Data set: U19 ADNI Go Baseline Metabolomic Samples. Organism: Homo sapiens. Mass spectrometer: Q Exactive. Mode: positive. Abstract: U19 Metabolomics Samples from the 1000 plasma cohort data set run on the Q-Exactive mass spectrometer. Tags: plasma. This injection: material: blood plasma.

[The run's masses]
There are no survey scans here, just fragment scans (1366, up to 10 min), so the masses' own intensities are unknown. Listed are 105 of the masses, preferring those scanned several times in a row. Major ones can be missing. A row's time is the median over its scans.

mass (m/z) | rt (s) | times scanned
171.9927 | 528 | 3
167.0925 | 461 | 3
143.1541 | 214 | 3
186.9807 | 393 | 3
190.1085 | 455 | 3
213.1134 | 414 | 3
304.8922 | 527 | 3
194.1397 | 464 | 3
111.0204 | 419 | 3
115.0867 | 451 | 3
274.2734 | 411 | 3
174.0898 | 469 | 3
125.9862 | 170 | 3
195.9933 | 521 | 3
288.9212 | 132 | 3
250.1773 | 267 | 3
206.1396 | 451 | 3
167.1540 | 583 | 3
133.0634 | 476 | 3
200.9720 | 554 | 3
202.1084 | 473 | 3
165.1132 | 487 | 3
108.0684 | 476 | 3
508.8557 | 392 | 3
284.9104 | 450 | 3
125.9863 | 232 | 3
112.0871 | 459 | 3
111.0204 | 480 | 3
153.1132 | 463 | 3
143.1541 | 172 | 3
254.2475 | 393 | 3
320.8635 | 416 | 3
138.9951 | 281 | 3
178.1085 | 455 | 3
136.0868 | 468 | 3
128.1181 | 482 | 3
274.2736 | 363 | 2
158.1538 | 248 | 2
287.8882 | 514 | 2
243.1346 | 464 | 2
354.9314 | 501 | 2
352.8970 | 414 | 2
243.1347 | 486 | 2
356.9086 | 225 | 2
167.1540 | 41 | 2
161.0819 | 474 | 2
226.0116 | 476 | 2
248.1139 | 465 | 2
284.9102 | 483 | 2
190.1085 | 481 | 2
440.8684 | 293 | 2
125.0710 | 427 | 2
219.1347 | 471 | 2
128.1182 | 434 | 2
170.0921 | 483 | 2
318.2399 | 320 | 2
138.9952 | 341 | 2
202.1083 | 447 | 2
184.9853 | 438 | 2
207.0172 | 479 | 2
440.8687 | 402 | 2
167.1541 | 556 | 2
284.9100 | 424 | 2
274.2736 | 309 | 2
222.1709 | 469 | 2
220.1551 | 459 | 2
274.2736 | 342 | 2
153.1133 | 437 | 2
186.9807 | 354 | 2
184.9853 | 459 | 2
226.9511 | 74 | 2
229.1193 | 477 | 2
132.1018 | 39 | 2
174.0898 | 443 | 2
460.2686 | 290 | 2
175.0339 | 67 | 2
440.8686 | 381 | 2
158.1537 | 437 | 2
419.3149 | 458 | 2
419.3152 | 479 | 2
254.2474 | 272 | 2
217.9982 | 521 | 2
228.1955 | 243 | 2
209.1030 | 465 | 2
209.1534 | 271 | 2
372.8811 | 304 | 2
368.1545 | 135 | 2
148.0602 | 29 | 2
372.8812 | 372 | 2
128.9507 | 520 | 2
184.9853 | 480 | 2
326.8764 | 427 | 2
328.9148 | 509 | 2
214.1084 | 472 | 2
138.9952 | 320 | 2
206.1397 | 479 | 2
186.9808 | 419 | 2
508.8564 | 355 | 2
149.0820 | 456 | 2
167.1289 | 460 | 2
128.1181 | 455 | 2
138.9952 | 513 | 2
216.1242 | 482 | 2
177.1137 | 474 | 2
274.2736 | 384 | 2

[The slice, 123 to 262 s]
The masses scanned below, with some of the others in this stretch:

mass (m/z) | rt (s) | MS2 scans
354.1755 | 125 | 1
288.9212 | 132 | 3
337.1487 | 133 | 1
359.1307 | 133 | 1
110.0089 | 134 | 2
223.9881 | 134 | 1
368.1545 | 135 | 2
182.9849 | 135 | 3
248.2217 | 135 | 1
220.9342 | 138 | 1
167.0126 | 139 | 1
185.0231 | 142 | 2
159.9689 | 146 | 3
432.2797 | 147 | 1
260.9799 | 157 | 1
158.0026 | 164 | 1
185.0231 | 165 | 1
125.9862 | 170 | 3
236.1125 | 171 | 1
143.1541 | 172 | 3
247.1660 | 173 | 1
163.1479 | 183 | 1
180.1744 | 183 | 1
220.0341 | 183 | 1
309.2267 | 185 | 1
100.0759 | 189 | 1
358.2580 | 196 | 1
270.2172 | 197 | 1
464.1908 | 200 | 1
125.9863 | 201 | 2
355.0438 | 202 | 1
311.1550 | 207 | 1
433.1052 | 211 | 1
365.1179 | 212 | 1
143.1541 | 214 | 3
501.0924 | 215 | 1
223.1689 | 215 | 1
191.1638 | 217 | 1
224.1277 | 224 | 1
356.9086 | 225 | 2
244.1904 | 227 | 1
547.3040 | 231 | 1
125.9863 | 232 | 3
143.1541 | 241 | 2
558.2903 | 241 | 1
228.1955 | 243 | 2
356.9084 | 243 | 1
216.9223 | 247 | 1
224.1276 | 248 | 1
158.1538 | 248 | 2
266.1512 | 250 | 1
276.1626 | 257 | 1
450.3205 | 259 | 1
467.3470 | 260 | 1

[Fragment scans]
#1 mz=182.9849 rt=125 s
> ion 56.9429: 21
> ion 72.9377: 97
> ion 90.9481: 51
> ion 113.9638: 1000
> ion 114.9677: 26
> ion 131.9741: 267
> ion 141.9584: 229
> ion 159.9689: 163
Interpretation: Likely inorganic or metal-containing ion. Estimated probability 0.80.

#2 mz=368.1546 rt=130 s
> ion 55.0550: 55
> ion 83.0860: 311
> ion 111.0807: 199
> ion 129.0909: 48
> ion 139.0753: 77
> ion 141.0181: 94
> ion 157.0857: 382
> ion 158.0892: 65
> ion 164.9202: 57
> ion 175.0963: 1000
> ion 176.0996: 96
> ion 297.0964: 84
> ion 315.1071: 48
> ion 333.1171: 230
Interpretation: C14H26NO10+; most likely C14H22O10 as [M+NH4]+. No structure assigned. Estimated probability 0.96.
Chance of each structure for C14H22O10 [M+NH4]+:
O=C(O)CCCCCCC(=O)OC1OC(C(=O)O)C(O)C(O)C1O (in silico) 0.16
none of these 0.84
Peak formulas, by exact mass:
m/z 333.1171 C14H21O9+ (loss of H2O + NH3)
m/z 315.1071 C14H19O8+ (loss of 2 H2O + NH3)
m/z 297.0964 C14H17O7+
m/z 175.0963 C8H15O4+
m/z 157.0857 C8H13O3+
m/z 141.0181 C6H5O4+
m/z 139.0753 C8H11O2+
m/z 129.0909 C7H13O2+
m/z 111.0807 C7H11O+
m/z 83.0860 C6H11+
m/z 55.0550 C4H7+

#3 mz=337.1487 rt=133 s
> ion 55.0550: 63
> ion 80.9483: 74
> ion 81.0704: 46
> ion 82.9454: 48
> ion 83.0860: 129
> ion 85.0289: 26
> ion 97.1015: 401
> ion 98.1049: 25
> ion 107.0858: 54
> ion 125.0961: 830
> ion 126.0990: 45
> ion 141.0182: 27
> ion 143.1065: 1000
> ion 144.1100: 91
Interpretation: C14H25O9+; most likely C14H24O9 as [M+H]+. No structure assigned. Estimated probability 0.89.
Peak formulas, by exact mass:
m/z 143.1065 C8H15O2+
m/z 125.0961 C8H13O+
m/z 107.0858 C8H11+
m/z 97.1015 C7H13+
m/z 83.0860 C6H11+
m/z 81.0704 C6H9+
m/z 55.0550 C4H7+

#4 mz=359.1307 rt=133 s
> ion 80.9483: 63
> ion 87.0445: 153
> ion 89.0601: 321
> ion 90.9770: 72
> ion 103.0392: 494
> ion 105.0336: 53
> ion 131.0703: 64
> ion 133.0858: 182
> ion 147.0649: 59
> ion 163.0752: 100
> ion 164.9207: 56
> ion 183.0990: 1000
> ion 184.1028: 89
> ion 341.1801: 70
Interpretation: Elutes with scan 3, and the two masses fit one molecule, C14H24O9, as [M+H]+ there and [M+Na]+ here. The ion is then C14H24NaO9+.
Peak formulas, by exact mass:
m/z 183.0990 C8H16NaO3+
m/z 163.0752 C10H11O2+
m/z 147.0649 C6H11O4+
m/z 133.0858 C6H13O3+
m/z 131.0703 C6H11O3+
m/z 105.0336 C7H5O+
m/z 103.0392 C4H7O3+
m/z 89.0601 C4H9O2+
m/z 87.0445 C4H7O2+

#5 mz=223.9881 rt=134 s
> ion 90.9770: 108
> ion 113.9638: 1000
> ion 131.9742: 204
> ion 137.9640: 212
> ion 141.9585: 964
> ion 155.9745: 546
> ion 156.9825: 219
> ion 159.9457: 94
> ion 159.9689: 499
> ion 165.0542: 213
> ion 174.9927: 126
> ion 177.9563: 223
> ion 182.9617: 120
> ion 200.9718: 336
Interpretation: Likely inorganic or metal-containing ion. Estimated probability 0.80.

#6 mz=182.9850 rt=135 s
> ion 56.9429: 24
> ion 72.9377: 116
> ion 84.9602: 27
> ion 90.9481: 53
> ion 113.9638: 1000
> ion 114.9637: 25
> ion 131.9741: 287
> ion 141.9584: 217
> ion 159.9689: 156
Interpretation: Likely inorganic or metal-containing ion. Estimated probability 0.80.

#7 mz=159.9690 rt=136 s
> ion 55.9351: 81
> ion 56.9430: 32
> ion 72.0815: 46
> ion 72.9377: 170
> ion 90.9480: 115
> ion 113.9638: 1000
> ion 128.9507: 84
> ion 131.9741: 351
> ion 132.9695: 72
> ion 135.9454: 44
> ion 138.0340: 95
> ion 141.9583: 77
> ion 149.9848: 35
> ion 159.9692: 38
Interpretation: Likely inorganic or metal-containing ion. Estimated probability 0.80.

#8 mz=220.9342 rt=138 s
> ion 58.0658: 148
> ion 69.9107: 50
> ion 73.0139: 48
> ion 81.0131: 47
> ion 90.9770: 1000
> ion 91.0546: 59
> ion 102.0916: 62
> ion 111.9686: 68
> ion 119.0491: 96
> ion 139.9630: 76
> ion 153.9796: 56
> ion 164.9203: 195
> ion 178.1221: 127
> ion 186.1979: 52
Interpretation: Likely inorganic or metal-containing ion. Estimated probability 0.80.

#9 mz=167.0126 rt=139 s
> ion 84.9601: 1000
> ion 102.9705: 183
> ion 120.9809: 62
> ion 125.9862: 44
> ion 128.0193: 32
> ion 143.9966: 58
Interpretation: Likely inorganic or metal-containing ion. Estimated probability 0.80.

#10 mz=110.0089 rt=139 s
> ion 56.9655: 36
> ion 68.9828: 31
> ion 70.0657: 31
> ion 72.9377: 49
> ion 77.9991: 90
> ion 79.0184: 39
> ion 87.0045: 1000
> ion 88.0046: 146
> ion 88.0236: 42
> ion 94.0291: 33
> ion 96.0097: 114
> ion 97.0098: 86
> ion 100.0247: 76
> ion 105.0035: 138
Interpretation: Probably not a sample metabolite as such: magnesium adduct ion, MgC3H4NO2+. Estimated probability 0.94.

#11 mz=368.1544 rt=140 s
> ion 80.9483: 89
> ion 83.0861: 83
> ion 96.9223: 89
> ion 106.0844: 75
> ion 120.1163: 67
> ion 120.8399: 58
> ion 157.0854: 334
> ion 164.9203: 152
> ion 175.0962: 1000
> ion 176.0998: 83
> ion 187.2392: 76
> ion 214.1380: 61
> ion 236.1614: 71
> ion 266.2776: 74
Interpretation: C14H26NO10+; most likely C14H22O10 as [M+NH4]+. No structure assigned. A better scan would help confirm this. Estimated probability 0.93.
Chance of each structure for C14H22O10 [M+NH4]+:
O=C(O)CCCCCCC(=O)OC1OC(C(=O)O)C(O)C(O)C1O (in silico) 0.15
none of these 0.85
Peak formulas, by exact mass:
m/z 175.0962 C8H15O4+
m/z 157.0854 C8H13O3+
m/z 83.0861 C6H11+

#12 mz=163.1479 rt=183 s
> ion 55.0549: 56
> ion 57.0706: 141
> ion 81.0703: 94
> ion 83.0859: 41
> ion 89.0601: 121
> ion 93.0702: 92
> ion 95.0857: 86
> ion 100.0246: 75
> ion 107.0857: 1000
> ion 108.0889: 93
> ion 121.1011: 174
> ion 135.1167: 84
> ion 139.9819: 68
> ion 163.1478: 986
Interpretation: Ion formula C12H19+; adduct and structure open. Estimated probability 0.99.
Peak formulas, by exact mass:
m/z 163.1478 C12H19+ precursor
m/z 135.1167 C10H15+ (loss of C2H4)
m/z 121.1011 C9H13+ (loss of C3H6)
m/z 107.0857 C8H11+ (loss of C4H8)
m/z 95.0857 C7H11+ (loss of C5H8)
m/z 93.0702 C7H9+ (loss of C5H10)
m/z 83.0859 C6H11+ (loss of C6H8)
m/z 81.0703 C6H9+ (loss of C6H10)
m/z 57.0706 C4H9+
m/z 55.0549 C4H7+

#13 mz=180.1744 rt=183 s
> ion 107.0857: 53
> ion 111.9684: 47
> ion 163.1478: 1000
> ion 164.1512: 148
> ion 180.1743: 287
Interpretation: Ion formula C12H22N+; adduct and structure open. Estimated probability 1.00. Class: Organonitrogen compounds.
Peak formulas, by exact mass:
m/z 180.1743 C12H22N+ precursor
m/z 163.1478 C12H19+ (loss of NH3)
m/z 107.0857 C8H11+ (loss of C4H11N)

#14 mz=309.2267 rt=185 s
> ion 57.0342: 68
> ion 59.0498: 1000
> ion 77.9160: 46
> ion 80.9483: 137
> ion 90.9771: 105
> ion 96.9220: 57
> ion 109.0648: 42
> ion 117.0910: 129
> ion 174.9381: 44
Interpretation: C15H33O6+; most likely C15H32O6 as [M+H]+. No structure assigned. Estimated probability 0.97. Class: Organooxygen compounds.
Chance of each structure for C15H32O6 [M+H]+:
PPG (5), CC(O)COC(C)COC(C)COC(C)COC(C)CO 0.28
CC(O)COCC(C)OC(C)COCC(C)OC(C)CO 0.08
CC(O)COC(C)COCC(C)OCC(C)OCC(C)O 0.04
OCCCOCCCOCCCOCCCOCCCO 0.03
none of these 0.57
Peak formulas, by exact mass:
m/z 117.0910 C6H13O2+
m/z 109.0648 C7H9O+
m/z 59.0498 C3H7O+
m/z 57.0342 C3H5O+

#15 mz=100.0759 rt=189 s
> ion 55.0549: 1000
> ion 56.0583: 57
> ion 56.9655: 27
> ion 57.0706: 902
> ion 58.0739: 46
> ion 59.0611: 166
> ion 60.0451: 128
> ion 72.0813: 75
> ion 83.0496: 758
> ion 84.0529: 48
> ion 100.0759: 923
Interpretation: Ion formula C5H10NO+; adduct and structure open. Estimated probability 1.00.
Peak formulas, by exact mass:
m/z 100.0759 C5H10NO+ precursor
m/z 83.0496 C5H7O+ (loss of NH3)
m/z 72.0813 C4H10N+ (loss of CO)
m/z 60.0451 C2H6NO+ (loss of C3H4)
m/z 57.0706 C4H9+ (loss of HNCO)
m/z 55.0549 C4H7+ (loss of CH3NO)

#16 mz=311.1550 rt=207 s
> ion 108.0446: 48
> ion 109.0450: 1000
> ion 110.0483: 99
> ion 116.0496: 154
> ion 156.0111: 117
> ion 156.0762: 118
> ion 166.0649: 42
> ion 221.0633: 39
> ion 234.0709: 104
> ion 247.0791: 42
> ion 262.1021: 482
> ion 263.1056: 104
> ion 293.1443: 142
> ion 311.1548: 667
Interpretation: Formula C19H19FN2O, ion [M+H]+. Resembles N-desmethyl-citalopram (CNCCCC1(c2ccc(F)cc2)OCc2cc(C#N)ccc21) but not peak for peak; possibly an isomer.
Peak formulas, by exact mass:
m/z 311.1548 C19H20FN2O+ precursor
m/z 293.1443 C19H18FN2+ (loss of H2O)
m/z 262.1021 C18H13FN+
m/z 234.0709 C16H9FN+
m/z 166.0649 C12H8N+
m/z 109.0450 C7H6F+

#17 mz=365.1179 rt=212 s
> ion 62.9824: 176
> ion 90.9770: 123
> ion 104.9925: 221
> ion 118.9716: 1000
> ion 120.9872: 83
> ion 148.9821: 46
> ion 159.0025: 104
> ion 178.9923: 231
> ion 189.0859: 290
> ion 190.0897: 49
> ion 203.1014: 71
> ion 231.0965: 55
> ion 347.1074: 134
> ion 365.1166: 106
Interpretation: Mass differences fit H2O to 347.1074, C6H8O6 to 189.0859. No confident formula. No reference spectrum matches.

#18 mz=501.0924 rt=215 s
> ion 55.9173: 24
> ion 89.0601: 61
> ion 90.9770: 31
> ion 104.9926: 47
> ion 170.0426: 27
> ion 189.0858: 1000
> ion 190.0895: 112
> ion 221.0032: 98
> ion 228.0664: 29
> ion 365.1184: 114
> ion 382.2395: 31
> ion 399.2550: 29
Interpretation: By mass alone: 89.0601 C4H9O2+. No confident formula. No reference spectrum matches.

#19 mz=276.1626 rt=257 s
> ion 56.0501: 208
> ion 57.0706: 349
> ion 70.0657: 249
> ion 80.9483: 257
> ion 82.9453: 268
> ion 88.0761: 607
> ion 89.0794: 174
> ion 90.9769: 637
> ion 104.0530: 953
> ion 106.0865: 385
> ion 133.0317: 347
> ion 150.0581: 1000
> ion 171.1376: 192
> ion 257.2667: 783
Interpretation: [M+H]+ of C13H25NO3S; probably Met-C8:0, CCCCCCCC(=O)NC(CCSC)C(=O)O or a near isomer. Estimated probability 0.71.
Chance of each structure for C13H25NO3S [M+H]+:
Met-C8:0, CCCCCCCC(=O)NC(CCSC)C(=O)O 0.44
none of these 0.56
Peak formulas, by exact mass:
m/z 171.1376 C10H19O2+
m/z 150.0581 C5H12NO2S+
m/z 133.0317 C5H9O2S+
m/z 106.0865 C4H12NO2+
m/z 104.0530 C4H10NS+
m/z 88.0761 C4H10NO+
m/z 70.0657 C4H8N+
m/z 57.0706 C4H9+
m/z 56.0501 C3H6N+

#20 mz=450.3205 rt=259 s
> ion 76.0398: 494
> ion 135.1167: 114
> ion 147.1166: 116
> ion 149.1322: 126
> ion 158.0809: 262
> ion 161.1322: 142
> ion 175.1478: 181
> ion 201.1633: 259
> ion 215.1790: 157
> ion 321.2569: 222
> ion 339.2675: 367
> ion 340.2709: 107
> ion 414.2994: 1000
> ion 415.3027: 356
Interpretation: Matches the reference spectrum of Glycoursodeoxycholic acid. Formula C26H43NO5, ion [M+H]+, structure CC(CCC(=O)NCC(=O)O)C1CCC2C3C(O)CC4CC(O)CCC4(C)C3CCC12C. Compound class: Lipids and lipid-like molecules > Steroids and steroid derivatives.
Peak formulas, by exact mass:
m/z 414.2994 C26H40NO3+ (loss of 2 H2O)
m/z 339.2675 C24H35O+
m/z 321.2569 C24H33+
m/z 215.1790 C16H23+
m/z 201.1633 C15H21+
m/z 175.1478 C13H19+
m/z 161.1322 C12H17+
m/z 158.0809 C7H12NO3+ (*C(C)CCC(=O)NCC(=O)O)
m/z 149.1322 C11H17+
m/z 147.1166 C11H15+
m/z 135.1167 C10H15+
m/z 76.0398 C2H6NO2+

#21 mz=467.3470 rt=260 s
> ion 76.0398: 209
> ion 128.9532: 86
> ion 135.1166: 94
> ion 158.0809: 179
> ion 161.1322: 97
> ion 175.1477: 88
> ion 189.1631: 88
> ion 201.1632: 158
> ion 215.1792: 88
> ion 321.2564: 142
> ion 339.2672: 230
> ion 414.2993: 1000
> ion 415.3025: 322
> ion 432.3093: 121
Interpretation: Comes out with scan 20, and the two masses fit one molecule, C26H43NO5, as [M+H]+ there and [M+NH4]+ here. [M+NH4]+ of C26H43NO5; probably Glycoursodeoxycholic acid, CC(CCC(=O)NCC(=O)O)C1CCC2C3C(O)CC4CC(O)CCC4(C)C3CCC12C or a near isomer. Estimated probability 0.83. Class: Steroids and steroid derivatives.
Peak formulas, by exact mass:
m/z 414.2993 C26H40NO3+ (loss of 2 H2O + NH3)
m/z 339.2672 C24H35O+
m/z 215.1792 C16H23+
m/z 201.1632 C15H21+
m/z 189.1631 C14H21+
m/z 175.1477 C13H19+
m/z 161.1322 C12H17+
m/z 158.0809 C7H12NO3+
m/z 135.1166 C10H15+
m/z 76.0398 C2H6NO2+

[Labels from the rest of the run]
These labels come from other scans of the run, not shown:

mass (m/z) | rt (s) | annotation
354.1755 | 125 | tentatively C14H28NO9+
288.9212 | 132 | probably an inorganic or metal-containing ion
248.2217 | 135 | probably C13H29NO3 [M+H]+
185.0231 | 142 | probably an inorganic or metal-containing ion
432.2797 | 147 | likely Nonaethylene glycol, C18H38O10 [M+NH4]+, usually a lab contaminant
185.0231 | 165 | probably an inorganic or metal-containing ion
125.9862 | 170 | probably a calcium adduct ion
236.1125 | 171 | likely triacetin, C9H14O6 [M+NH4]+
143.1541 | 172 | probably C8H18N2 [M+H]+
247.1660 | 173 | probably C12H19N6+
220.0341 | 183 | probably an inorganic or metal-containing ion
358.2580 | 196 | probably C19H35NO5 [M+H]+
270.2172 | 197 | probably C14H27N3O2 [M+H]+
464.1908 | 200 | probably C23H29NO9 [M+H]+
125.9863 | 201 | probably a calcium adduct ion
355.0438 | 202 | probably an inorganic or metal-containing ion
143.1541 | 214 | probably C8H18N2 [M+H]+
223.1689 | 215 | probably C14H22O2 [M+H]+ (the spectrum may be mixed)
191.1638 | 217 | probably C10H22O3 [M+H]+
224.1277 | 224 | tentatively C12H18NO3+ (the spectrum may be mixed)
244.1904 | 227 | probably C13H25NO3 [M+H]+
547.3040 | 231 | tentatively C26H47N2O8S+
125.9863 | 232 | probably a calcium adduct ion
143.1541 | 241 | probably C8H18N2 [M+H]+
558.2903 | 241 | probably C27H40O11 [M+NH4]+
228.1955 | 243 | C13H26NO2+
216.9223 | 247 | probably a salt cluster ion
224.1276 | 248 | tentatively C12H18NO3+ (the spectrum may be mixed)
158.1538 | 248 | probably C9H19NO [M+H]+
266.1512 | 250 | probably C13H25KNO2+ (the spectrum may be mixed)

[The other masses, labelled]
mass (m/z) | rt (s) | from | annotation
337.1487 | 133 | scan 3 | probably C14H24O9 [M+H]+
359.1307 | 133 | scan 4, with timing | probably [M+Na]+ of the molecule that gives 337.1487 (C14H24O9)
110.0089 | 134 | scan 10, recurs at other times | probably a magnesium adduct ion (perhaps background, or a peak's tail)
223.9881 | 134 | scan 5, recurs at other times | probably an inorganic or metal-containing ion (perhaps background, or a peak's tail)
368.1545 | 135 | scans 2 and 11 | probably C14H22O10 [M+NH4]+
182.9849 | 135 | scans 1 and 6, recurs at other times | probably an inorganic or metal-containing ion (perhaps background, or a peak's tail)
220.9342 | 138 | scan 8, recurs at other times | probably an inorganic or metal-containing ion (perhaps background, or a peak's tail)
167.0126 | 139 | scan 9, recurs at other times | probably an inorganic or metal-containing ion (perhaps background, or a peak's tail)
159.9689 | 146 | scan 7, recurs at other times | probably an inorganic or metal-containing ion (perhaps background, or a peak's tail)
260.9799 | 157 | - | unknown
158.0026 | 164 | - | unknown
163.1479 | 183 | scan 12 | C12H19+
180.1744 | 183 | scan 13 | C12H22N+
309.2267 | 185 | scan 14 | probably C15H32O6 [M+H]+
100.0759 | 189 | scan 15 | C5H10NO+
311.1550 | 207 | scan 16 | tentatively N-desmethyl-citalopram or an isomer, C19H19FN2O [M+H]+
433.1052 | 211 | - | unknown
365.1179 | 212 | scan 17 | unknown
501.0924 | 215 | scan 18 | unknown
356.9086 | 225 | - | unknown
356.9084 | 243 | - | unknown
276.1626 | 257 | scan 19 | likely Met-C8:0 or an isomer, C13H25NO3S [M+H]+
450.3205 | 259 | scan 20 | putatively Glycoursodeoxycholic acid, C26H43NO5 [M+H]+
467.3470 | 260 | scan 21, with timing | probably [M+NH4]+ of the molecule that gives 450.3205 (putatively Glycoursodeoxycholic acid)

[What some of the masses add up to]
- At 133 s, 2 masses probably come from one molecule, C14H24O9: 337.1487 [M+H]+ and 359.1307 [M+Na]+.
- At 259 s, 2 masses probably come from one molecule, putatively Glycoursodeoxycholic acid (C26H43NO5): 450.3205 [M+H]+ and 467.3470 [M+NH4]+.